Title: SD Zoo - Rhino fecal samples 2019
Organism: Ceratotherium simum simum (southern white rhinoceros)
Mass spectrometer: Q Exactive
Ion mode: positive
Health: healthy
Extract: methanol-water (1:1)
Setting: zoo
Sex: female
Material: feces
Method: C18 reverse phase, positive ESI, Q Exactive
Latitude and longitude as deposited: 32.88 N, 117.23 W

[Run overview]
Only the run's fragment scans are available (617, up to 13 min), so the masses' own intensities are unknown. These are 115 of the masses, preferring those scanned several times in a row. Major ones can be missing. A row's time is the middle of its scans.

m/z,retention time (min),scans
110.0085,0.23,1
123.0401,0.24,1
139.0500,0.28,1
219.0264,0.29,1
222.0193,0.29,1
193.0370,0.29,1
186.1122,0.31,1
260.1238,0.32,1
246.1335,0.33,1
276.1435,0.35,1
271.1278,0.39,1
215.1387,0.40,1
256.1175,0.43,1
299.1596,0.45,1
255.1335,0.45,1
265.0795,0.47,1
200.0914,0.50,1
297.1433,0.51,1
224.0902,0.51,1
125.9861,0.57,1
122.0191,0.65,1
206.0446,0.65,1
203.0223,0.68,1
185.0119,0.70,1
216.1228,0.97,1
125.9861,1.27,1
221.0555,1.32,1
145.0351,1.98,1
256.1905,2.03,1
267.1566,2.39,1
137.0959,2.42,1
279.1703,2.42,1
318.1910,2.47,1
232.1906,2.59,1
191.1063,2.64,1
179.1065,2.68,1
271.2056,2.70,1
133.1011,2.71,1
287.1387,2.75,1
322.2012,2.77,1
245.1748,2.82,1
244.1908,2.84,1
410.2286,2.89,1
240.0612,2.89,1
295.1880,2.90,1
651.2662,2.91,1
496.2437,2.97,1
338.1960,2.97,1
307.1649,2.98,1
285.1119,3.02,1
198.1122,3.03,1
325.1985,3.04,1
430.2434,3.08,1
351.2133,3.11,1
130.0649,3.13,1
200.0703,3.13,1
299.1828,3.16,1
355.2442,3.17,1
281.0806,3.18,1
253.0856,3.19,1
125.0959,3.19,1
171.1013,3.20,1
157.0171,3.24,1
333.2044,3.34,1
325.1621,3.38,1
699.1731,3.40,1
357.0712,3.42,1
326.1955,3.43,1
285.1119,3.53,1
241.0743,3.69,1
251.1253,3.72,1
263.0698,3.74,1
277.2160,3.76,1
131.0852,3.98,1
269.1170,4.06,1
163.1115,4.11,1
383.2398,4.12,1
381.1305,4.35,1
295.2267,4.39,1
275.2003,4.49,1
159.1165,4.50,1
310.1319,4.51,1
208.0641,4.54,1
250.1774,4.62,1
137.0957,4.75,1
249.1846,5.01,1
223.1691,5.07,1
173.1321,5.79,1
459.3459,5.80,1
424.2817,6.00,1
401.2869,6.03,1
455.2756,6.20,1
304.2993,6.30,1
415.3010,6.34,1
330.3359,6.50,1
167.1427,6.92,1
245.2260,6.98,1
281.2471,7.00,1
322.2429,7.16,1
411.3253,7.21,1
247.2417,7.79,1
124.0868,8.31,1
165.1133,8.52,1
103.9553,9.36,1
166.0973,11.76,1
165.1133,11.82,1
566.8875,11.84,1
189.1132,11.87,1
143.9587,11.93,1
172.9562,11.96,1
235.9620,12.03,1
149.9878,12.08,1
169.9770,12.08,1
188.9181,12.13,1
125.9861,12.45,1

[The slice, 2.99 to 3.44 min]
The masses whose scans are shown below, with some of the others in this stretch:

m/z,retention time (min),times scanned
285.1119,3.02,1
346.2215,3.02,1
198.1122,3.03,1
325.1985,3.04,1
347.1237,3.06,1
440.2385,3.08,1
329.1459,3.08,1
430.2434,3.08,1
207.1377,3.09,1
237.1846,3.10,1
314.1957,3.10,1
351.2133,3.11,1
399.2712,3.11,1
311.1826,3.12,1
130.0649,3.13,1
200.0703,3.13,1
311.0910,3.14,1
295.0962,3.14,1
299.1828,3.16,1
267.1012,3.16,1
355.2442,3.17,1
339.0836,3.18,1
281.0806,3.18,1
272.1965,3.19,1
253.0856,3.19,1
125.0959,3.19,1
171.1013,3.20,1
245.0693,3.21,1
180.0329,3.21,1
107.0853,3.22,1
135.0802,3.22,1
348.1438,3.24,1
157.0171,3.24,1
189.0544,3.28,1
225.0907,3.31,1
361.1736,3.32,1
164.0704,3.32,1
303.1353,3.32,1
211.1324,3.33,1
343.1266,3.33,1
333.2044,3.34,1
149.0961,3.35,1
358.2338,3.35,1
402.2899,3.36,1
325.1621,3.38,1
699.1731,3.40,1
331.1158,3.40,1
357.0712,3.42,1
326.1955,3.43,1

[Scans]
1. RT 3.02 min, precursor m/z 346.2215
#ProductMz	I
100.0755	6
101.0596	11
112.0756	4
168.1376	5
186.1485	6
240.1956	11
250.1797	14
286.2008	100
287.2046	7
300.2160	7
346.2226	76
Ion C17H32NO6+, likely [M+H]+ of C17H31NO6; structure open. (p = 0.74).
Annotated peaks: m/z 100.0755 C5H10NO+ | m/z 101.0596 C5H9O2+ | m/z 112.0756 C6H10NO+ | m/z 168.1376 C10H18NO+ | m/z 186.1485 C10H20NO2+ | m/z 240.1956 C14H26NO2+ | m/z 250.1797 C15H24NO2+ | m/z 286.2008 C15H28NO4+ | m/z 300.2160 C16H30NO4+ | m/z 346.2226 C17H32NO6+ (precursor)

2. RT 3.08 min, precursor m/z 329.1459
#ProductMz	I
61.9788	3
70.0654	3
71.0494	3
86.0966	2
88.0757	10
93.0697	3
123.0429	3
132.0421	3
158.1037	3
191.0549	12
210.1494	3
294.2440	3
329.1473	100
Ion C16H22N2NaO4+, likely [M+Na]+ of C16H22N2O4; structure open. This scan alone may not settle the call. (p = 0.78).
Structure candidates for C16H22N2O4 [M+Na]+, most likely first: inproquone, CCCOC1=C(N2CC2)C(=O)C(OCCC)=C(N2CC2)C1=O (0.17) | other (0.83)
Annotated peaks: m/z 70.0654 C4H8N+ | m/z 71.0494 C4H7O+ | m/z 86.0966 C5H12N+ | m/z 88.0757 C4H10NO+ | m/z 93.0697 C7H9+ | m/z 132.0421 C6H7NNaO+ | m/z 191.0549 C8H10NNaO3+• | m/z 210.1494 C12H20NO2+ | m/z 329.1473 C16H22N2NaO4+ (precursor)

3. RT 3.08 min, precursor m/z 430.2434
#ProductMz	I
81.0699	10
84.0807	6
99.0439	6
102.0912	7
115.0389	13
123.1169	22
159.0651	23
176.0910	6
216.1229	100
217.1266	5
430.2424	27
Likely COC(=O)CCC(=O)OCCN1C(C)(C)CC(OC(=O)CCC(=O)OC)CC1(C)C (C21H35NO8, [M+H]+). (p = 0.77). Class: Carboxylic acids and derivatives.
Structure candidates for C21H35NO8 [M+H]+, most likely first: COC(=O)CCC(=O)OCCN1C(C)(C)CC(OC(=O)CCC(=O)OC)CC1(C)C (0.77) | other (0.23)
Annotated peaks: m/z 81.0699 C6H9+ | m/z 84.0807 C5H10N+ tetrahydropyridinium (piperidine type) | m/z 99.0439 C5H7O2+ | m/z 102.0912 C5H12NO+ | m/z 115.0389 C5H7O3+ from *C(=O)CCC(=O)OC | m/z 123.1169 C9H15+ | m/z 159.0651 C7H11O4+ from *CCOC(=O)CCC(=O)OC | m/z 176.0910 C7H14NO4+ | m/z 216.1229 C10H18NO4+ | m/z 430.2424 C21H36NO8+ (precursor)

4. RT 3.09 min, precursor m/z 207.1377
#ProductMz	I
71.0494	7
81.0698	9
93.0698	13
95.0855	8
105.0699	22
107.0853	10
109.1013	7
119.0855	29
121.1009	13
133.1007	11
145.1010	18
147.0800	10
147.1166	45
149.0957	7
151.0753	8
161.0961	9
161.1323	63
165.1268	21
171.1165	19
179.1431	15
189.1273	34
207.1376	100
Ion formula C13H19O2+; adduct and structure open. This scan alone may not settle the call. (p = 0.98).
Annotated peaks: m/z 71.0494 C4H7O+ | m/z 81.0698 C6H9+ | m/z 93.0698 C7H9+ | m/z 95.0855 C7H11+ | m/z 105.0699 C8H9+ | m/z 107.0853 C8H11+ | m/z 109.1013 C8H13+ | m/z 119.0855 C9H11+ | m/z 121.1009 C9H13+ | m/z 133.1007 C10H13+ | m/z 145.1010 C11H13+ | m/z 147.0800 C10H11O+ | m/z 147.1166 C11H15+ | m/z 149.0957 C10H13O+ | m/z 151.0753 C9H11O2+ | m/z 161.0961 C11H13O+ | m/z 161.1323 C12H17+ | m/z 165.1268 C11H17O+ | m/z 171.1165 C13H15+ | m/z 179.1431 C12H19O+ | m/z 189.1273 C13H17O+ | m/z 207.1376 C13H19O2+ (precursor)

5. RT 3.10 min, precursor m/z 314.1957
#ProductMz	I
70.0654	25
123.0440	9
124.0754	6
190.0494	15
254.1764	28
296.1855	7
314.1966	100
Ion formula C16H28NO5+; adduct and structure open. This scan alone may not settle the call. (p = 0.97).
Annotated peaks: m/z 70.0654 C4H8N+ | m/z 123.0440 C7H7O2+ | m/z 124.0754 C7H10NO+ | m/z 296.1855 C16H26NO4+ | m/z 314.1966 C16H28NO5+ (precursor)

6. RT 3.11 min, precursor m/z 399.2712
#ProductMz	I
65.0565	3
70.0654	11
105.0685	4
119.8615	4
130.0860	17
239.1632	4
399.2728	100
Small ions: 130.0860 C6H12NO2+, 70.0654 C4H8N+.

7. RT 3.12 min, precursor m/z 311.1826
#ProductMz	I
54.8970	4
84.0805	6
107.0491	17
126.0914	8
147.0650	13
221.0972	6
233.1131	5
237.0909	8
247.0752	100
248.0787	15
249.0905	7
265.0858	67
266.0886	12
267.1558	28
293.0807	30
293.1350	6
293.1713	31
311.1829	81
Tentative composition C15H28NaO5+. This scan alone may not settle the call.

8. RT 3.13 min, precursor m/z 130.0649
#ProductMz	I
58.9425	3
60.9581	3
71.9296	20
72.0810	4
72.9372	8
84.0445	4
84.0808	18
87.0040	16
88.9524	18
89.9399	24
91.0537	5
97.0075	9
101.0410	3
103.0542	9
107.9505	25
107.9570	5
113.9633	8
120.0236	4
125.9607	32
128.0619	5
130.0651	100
Tentative composition C9H8N+. Much of the strong signal is not assigned to this ion.

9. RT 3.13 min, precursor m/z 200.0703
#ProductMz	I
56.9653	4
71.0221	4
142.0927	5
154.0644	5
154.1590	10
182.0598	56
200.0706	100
Ion C12H10NO2+, likely [M+H]+ of C12H9NO2; structure open. (p = 0.89).
Structure candidates for C12H9NO2 [M+H]+, most likely first: 3-quinolin-2-ylprop-2-enoic acid, O=C(O)C=Cc1ccc2ccccc2n1 (0.11) | 2-phenylpyridine-3-carboxylic acid, O=C(O)c1cccnc1-c1ccccc1 (0.04) | 3H-pyrrolo[1,2-a]indole-4-carboxylic acid, O=C(O)c1c2n(c3ccccc13)C=CC2 (0.04) | other (0.81)
Annotated peaks: m/z 154.0644 C11H8N+ | m/z 182.0598 C12H8NO+ | m/z 200.0706 C12H10NO2+ (precursor)

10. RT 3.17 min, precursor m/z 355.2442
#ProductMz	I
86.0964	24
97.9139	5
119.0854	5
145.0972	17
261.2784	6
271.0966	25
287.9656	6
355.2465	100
Small ions: 145.0972 C6H13N2O2+, 119.0854 C9H11+, 86.0964 C5H12N+.

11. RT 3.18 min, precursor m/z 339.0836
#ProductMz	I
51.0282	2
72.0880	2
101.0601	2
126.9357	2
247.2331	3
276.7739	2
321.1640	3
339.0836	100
Tentative composition C17H16NaO6+. This scan alone may not settle the call.

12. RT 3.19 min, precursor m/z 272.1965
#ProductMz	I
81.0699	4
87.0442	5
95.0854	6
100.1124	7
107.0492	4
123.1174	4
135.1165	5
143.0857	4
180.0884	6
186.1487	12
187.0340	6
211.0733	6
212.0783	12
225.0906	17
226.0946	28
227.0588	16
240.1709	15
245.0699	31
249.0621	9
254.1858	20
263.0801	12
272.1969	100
Mass differences fit H2O to 254.1858, CH4O to 240.1709. Small ions: 135.1165 C10H15+, 107.0492 C7H7O+, 100.1124 C6H14N+, 95.0854 C7H11+, 87.0442 C4H7O2+, 81.0699 C6H9+.

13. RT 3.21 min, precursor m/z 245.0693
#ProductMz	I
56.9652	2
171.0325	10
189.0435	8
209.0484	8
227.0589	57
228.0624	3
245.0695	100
Reads as metal adduct ion. (p = 0.92)

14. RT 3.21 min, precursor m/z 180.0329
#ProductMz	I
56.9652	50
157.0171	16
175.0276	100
Probably not a sample metabolite as such: calcium adduct ion, CaC7H10NO2+. (p = 0.60)

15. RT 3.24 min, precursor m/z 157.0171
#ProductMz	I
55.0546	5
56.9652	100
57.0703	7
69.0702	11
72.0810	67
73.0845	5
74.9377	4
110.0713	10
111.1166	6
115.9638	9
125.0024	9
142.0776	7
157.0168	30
Reads as inorganic or metal-containing ion. This scan alone may not settle the call. (p = 0.78)

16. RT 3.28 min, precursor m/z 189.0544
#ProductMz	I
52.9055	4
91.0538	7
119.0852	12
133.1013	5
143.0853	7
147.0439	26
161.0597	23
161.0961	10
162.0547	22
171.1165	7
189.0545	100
Ion formula C11H9O3+; adduct and structure open.

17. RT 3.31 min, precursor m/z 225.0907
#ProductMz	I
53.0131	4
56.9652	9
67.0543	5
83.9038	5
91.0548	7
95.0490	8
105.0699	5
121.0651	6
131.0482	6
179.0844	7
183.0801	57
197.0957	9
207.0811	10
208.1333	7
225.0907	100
Ion C15H13O2+, likely [M+H]+ of C15H12O2; structure open. (p = 0.89).
Structure candidates for C15H12O2 [M+H]+, most likely first: Flavanone, O=C1CC(c2ccccc2)Oc2ccccc21 (0.26) | 4-phenyl-3,4-dihydrochromen-2-one, O=C1CC(c2ccccc2)c2ccccc2O1 (0.05) | other (0.69)
Annotated peaks: m/z 67.0543 C5H7+ | m/z 91.0548 C7H7+ | m/z 95.0490 C6H7O+ | m/z 105.0699 C8H9+ | m/z 121.0651 C8H9O+ | m/z 131.0482 C9H7O+ | m/z 179.0844 C14H11+ | m/z 183.0801 C13H11O+ | m/z 197.0957 C14H13O+ | m/z 207.0811 C15H11O+ | m/z 225.0907 C15H13O2+ (precursor)

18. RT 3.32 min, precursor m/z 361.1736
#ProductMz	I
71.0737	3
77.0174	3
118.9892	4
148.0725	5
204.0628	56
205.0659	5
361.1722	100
Tentative composition C17H26N2NaO5+. This scan alone may not settle the call. (p = 0.73).
Annotated peaks: m/z 148.0725 C7H11NNaO+ | m/z 204.0628 C9H11NNaO3+ | m/z 361.1722 C17H26N2NaO5+ (precursor)

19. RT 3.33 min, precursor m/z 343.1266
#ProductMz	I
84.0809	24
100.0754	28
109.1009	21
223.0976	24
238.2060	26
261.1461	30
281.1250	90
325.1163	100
Mass differences fit H2O to 325.1163. Small ions: 109.1009 C8H13+, 100.0754 C5H10NO+, 84.0809 C5H10N+.

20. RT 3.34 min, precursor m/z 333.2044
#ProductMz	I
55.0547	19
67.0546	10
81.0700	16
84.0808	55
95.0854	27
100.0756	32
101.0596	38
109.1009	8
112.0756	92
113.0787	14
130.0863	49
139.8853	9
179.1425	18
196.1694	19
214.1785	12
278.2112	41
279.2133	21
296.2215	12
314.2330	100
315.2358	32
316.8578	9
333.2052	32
Small ions: 130.0863 C6H12NO2+, 112.0756 C6H10NO+, 109.1009 C8H13+, 101.0596 C5H9O2+, 100.0756 C5H10NO+, 95.0854 C7H11+, 84.0808 C5H10N+, 81.0700 C6H9+, 67.0546 C5H7+, 55.0547 C4H7+.

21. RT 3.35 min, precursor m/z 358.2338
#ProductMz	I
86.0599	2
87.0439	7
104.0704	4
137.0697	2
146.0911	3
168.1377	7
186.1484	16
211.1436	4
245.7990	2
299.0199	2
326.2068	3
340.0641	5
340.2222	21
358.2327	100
Tentative composition C17H32N3O5+. This scan alone may not settle the call. (p = 0.79).
Annotated peaks: m/z 86.0599 C4H8NO+ | m/z 87.0439 C4H7O2+ | m/z 104.0704 C4H10NO2+ | m/z 168.1377 C10H18NO+ | m/z 186.1484 C10H20NO2+ | m/z 211.1436 C11H19N2O2+ | m/z 326.2068 C16H28N3O4+ | m/z 340.2222 C17H30N3O4+ | m/z 358.2327 C17H32N3O5+ (precursor)

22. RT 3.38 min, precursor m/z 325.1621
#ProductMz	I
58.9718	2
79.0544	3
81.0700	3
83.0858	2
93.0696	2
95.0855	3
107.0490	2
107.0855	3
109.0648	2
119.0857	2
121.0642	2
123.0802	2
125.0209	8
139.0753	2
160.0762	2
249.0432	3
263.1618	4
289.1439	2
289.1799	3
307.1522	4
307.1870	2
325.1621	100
Tentative composition C15H26NaO6+. (p = 0.55).
Annotated peaks: m/z 79.0544 C6H7+ | m/z 81.0700 C6H9+ | m/z 83.0858 C6H11+ | m/z 93.0696 C7H9+ | m/z 95.0855 C7H11+ | m/z 107.0490 C7H7O+ | m/z 107.0855 C8H11+ | m/z 109.0648 C7H9O+ | m/z 119.0857 C9H11+ | m/z 121.0642 C8H9O+ | m/z 123.0802 C8H11O+ | m/z 125.0209 C4H6NaO3+ | m/z 139.0753 C8H11O2+ | m/z 263.1618 C14H24NaO3+ | m/z 307.1522 C15H24NaO5+ | m/z 325.1621 C15H26NaO6+ (precursor)

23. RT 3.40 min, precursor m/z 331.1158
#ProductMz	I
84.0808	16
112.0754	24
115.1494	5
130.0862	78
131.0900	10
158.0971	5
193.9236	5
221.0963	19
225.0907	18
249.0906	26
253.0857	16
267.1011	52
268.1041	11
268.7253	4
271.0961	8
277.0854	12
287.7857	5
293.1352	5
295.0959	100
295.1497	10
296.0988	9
Mass differences fit 2 H2O to 295.0959, 3 H2O to 277.0854, CH2O2 + H2O to 267.1011. Small ions: 130.0862 C6H12NO2+, 112.0754 C6H10NO+, 84.0808 C5H10N+.

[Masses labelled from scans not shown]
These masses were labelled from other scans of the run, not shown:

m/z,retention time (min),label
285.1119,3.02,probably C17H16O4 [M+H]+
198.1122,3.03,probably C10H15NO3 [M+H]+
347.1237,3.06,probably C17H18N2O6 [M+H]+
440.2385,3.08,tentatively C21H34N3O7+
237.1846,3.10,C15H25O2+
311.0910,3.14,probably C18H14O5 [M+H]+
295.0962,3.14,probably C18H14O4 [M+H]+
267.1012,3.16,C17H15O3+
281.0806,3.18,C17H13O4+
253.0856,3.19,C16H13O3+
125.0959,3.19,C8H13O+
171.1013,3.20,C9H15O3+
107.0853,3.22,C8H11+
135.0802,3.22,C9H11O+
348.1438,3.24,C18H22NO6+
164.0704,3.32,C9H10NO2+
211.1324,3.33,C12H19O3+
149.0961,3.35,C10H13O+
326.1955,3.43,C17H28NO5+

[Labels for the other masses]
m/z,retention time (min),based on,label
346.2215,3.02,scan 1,probably C17H31NO6 [M+H]+
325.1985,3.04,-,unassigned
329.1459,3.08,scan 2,probably C16H22N2O4 [M+Na]+
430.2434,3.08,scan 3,"likely COC(=O)CCC(=O)OCCN1C(C)(C)CC(OC(=O)CCC(=O)OC)CC1(C)C, C21H35NO8 [M+H]+, usually a lab contaminant"
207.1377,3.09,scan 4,probably C13H19O2+
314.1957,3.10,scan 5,probably C16H28NO5+
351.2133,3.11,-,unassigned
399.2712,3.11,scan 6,unassigned
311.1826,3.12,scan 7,tentatively C15H28NaO5+
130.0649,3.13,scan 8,tentatively C9H8N+ (the spectrum may be mixed)
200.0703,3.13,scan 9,probably C12H9NO2 [M+H]+
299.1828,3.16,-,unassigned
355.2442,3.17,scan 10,unassigned
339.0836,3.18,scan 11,tentatively C17H16NaO6+
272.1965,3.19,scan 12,unassigned
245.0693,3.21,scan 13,probably a metal adduct ion
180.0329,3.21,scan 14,probably a calcium adduct ion
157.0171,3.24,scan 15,probably an inorganic or metal-containing ion
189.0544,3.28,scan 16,probably C11H9O3+
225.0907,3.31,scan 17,probably C15H12O2 [M+H]+
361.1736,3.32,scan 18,tentatively C17H26N2NaO5+
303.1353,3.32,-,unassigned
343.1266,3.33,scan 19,unassigned
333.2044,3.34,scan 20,unassigned
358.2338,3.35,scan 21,tentatively C17H32N3O5+
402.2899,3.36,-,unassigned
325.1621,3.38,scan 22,tentatively C15H26NaO6+
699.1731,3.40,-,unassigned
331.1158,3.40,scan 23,unassigned
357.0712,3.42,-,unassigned